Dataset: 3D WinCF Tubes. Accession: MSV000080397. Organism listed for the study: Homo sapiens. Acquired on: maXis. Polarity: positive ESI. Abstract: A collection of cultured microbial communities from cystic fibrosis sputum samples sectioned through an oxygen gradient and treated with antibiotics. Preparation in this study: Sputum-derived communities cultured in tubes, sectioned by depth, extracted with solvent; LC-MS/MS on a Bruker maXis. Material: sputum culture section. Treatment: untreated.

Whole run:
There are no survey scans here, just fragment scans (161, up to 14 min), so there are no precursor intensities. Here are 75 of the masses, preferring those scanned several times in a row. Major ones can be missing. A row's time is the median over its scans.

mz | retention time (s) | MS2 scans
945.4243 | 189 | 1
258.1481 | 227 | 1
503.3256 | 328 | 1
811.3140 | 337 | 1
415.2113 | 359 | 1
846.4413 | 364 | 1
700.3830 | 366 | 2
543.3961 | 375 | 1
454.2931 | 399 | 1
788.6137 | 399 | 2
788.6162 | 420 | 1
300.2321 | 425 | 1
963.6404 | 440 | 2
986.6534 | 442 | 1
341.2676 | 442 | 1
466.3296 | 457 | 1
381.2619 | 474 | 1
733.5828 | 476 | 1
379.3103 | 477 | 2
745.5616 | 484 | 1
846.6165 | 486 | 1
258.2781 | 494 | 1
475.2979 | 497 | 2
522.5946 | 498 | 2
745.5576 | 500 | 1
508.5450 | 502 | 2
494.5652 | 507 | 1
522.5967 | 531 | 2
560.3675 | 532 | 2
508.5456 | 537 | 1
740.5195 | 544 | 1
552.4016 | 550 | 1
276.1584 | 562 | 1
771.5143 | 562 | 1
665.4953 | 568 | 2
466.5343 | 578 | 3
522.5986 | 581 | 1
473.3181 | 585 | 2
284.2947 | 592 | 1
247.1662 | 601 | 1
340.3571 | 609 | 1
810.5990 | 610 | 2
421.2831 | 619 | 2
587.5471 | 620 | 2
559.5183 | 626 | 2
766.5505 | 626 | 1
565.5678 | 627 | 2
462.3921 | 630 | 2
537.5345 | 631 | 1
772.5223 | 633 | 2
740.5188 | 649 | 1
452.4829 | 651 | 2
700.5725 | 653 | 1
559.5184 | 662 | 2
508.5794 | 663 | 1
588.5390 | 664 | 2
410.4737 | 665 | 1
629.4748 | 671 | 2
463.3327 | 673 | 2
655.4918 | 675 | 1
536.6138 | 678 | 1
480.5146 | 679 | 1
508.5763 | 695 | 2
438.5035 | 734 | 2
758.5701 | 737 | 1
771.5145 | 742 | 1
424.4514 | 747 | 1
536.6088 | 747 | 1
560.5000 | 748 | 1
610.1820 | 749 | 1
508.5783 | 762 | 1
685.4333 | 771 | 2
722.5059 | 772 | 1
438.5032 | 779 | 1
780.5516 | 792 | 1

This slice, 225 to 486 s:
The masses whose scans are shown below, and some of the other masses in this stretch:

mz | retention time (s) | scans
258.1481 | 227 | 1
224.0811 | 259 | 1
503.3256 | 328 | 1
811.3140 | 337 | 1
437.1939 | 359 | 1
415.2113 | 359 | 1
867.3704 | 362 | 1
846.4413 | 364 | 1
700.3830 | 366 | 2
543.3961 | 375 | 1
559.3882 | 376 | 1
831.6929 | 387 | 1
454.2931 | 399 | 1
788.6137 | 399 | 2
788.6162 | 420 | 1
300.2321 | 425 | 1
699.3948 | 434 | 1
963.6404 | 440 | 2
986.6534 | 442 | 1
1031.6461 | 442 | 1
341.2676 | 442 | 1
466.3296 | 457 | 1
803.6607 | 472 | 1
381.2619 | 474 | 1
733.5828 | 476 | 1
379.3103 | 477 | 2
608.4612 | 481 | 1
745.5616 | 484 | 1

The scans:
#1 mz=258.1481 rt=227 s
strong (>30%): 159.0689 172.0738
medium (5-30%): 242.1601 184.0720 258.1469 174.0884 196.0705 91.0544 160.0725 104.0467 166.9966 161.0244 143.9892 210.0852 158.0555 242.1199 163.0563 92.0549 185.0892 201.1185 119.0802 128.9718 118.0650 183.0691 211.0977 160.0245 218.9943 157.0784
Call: Likely formula C16H19NO2 ([M+H]+, ion C16H20NO2+). Much of the strong signal is not assigned to this ion.

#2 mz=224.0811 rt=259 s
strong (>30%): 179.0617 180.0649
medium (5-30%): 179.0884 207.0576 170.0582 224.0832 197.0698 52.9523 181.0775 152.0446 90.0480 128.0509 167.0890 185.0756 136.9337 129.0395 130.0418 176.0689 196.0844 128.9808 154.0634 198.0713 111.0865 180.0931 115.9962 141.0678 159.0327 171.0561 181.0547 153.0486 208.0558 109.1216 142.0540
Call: Likely formula C13H9N3O ([M+H]+, ion C13H10N3O+).

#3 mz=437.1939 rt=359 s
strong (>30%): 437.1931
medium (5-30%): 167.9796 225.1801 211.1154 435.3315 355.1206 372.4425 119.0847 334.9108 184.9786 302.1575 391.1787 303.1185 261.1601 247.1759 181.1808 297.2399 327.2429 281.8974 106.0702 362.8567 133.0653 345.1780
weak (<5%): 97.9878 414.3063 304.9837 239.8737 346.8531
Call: Best ion formula, uncertain: C24H30NaO6+. A better scan would help confirm this.

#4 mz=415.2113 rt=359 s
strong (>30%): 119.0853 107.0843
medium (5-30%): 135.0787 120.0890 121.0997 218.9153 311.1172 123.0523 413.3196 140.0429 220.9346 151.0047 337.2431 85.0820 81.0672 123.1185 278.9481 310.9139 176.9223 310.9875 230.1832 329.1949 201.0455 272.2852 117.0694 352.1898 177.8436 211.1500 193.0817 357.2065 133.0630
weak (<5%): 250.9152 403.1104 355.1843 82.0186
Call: Composition C24H31O6+; not identified further. A better scan would help confirm this.
Peak formulas, by exact mass:
  357.2065: C22H29O4+ loss of C2H2O2
  135.0787: C9H11O+
  133.0630: C9H9O+
  121.0997: C9H13+
  119.0853: C9H11+
  117.0694: C9H9+
  107.0843: C8H11+

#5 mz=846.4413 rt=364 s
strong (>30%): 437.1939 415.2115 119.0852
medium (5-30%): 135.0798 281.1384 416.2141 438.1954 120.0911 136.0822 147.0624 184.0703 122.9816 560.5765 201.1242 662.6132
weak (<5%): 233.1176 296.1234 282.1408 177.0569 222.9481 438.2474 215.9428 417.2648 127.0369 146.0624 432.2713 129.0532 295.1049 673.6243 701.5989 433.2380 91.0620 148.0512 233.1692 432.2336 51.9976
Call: Best ion formula, uncertain: C48H64NO12+. This ion alone may not settle the call.
Peak formulas, by exact mass:
  438.2474: C23H36NO7+
  437.1939: C26H29O6+
  432.2713: C25H38NO5+
  415.2115: C24H31O6+
  281.1384: C15H21O5+
  233.1176: C14H17O3+
  135.0798: C9H11O+
  129.0532: C6H9O3+
  119.0852: C9H11+

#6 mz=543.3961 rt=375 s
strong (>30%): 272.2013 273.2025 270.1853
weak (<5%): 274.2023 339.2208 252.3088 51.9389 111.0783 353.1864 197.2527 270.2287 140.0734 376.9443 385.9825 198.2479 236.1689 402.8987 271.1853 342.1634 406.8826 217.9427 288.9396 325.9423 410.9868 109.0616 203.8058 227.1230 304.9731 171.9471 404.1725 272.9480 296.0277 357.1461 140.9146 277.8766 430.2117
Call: Best ion formula, uncertain: C36H51N2O2+.
Peak formulas, by exact mass:
  272.2013: C18H26NO+
  270.1853: C18H24NO+

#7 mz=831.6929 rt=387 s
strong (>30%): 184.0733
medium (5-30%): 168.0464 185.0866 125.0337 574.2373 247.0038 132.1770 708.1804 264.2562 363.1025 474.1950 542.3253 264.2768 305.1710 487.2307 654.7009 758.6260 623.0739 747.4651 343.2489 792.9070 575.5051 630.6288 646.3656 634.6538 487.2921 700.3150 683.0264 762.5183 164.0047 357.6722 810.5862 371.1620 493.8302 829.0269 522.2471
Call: A weak lead: SM 42:0;O4, C47H97N2O8P, [M+H-H2O]+.
Peak formulas, by exact mass:
  125.0337: C5H5N2O2+

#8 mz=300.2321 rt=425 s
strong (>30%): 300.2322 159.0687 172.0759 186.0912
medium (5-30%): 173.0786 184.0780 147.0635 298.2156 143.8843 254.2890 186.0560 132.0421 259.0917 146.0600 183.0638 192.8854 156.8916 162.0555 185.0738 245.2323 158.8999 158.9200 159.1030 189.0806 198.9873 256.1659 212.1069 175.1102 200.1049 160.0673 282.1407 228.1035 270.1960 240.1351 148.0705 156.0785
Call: Best ion formula, uncertain: C20H30NO+. Much of the strong signal is not assigned to this ion.

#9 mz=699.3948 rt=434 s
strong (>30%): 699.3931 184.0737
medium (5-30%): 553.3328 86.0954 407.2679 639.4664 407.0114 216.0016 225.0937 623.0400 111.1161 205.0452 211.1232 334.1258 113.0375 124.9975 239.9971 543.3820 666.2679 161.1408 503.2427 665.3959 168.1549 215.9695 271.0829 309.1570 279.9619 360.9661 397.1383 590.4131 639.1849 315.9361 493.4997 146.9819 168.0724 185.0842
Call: Precursor loses C6H10O4 to 553.3328. Fragments with one fitting formula: 111.1161 C8H15+, 86.0954 C5H12N+.

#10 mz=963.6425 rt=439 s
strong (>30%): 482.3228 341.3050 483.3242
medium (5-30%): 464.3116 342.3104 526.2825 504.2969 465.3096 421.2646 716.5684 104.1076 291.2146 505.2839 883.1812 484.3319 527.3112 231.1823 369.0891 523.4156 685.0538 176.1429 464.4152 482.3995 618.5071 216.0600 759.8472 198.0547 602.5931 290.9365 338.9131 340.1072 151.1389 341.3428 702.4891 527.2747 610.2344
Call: Best ion formula, uncertain: C46H97N2O14P2+. A better scan would help confirm this.
Peak formulas, by exact mass:
  702.4891: C34H73NO11P+
  610.2344: C22H46NO14P2+
  341.3428: C22H45O2+
  291.2146: C15H31O5+
  198.0547: C12H8NO2+
  176.1429: C12H18N+
  104.1076: C5H14NO+

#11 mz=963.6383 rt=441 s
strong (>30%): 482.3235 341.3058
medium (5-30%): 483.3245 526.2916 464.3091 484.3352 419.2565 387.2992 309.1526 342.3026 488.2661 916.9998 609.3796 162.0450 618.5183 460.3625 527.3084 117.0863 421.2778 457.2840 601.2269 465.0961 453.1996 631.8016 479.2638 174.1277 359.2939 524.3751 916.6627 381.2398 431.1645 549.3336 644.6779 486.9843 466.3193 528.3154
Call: Best ion formula, uncertain: C46H97N2O14P2+. A better scan would help confirm this.
Peak formulas, by exact mass:
  618.5183: C35H73NO5P+
  460.3625: C25H50NO6+
  359.2939: C24H39O2+
  174.1277: C12H16N+

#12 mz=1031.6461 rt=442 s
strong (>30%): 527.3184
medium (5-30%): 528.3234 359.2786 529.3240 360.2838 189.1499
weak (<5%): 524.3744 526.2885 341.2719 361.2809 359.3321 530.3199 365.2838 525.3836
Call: Best ion formula, uncertain: C52H96NaO18+. Much of the strong signal is not assigned to this ion.

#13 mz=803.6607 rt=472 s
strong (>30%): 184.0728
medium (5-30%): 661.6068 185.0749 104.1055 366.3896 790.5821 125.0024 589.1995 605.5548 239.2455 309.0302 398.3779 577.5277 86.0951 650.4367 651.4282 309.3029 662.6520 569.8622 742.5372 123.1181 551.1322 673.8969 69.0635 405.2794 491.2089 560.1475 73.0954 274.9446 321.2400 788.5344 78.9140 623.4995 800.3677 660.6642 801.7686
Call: Best ion formula, uncertain: C45H92N2O7P+.
Peak formulas, by exact mass:
  660.6642: C44H86NO2+ loss of CH6NO5P
  623.4995: C34H72O7P+ loss of C11H20N2
  605.5548: C38H73N2O3+
  405.2794: C28H37O2+
  398.3779: C28H48N+
  239.2455: C15H31N2+
  104.1055: C5H14NO+
  86.0951: C5H12N+

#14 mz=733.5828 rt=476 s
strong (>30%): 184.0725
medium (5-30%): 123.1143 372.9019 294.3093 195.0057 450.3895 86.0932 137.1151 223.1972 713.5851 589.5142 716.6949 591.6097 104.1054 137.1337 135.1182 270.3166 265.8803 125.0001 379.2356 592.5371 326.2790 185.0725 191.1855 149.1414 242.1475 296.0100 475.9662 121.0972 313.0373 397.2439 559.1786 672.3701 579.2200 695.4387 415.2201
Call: Probably PC O-32:2, C40H78NO7P, as [M+NH4]+.
Peak formulas, by exact mass:
  592.5371: C34H75NO4P+ loss of C6H7NO3
  450.3895: C28H52NO3+
  270.3166: C18H40N+
  125.0001: C2H6O4P+
  121.0972: C4H13N2O2+
  104.1054: C5H14NO+

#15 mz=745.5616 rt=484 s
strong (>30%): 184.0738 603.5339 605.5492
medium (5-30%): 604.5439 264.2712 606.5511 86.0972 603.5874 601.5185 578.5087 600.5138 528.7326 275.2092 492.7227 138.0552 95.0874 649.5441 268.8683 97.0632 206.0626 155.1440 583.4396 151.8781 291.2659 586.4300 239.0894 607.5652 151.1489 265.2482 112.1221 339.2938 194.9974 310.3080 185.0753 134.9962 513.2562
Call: Best ion formula, uncertain: C41H79NO8P+. What was isolated is the M+1 isotope of that ion.

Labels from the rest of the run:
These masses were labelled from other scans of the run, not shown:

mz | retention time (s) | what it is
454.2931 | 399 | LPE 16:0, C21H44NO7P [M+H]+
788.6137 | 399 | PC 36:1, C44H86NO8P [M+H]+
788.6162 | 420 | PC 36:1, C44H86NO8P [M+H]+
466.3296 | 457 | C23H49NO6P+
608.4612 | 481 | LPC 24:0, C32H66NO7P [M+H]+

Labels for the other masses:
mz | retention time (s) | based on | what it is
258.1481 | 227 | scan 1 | probably C16H19NO2 [M+H]+ (the spectrum may be mixed)
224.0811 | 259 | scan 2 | probably C13H9N3O [M+H]+
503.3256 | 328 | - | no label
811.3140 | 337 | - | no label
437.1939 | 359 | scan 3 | tentatively C24H30NaO6+
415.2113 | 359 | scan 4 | probably C24H31O6+
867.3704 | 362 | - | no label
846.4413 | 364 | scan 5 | tentatively C48H64NO12+
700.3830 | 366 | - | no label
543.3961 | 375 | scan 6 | tentatively C36H51N2O2+
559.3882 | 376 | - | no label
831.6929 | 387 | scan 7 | tentatively SM 42:0;O4, C47H97N2O8P [M+H-H2O]+
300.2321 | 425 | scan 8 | tentatively C20H30NO+ (the spectrum may be mixed)
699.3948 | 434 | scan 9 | no label
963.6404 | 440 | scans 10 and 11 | tentatively C46H97N2O14P2+
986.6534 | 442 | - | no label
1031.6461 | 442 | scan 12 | tentatively C52H96NaO18+ (the spectrum may be mixed)
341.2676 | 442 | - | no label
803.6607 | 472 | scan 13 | tentatively C45H92N2O7P+
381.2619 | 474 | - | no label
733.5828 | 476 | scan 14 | likely PC O-32:2, C40H78NO7P [M+NH4]+
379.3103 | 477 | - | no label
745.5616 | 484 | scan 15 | perhaps an isotope peak of C41H79NO8P+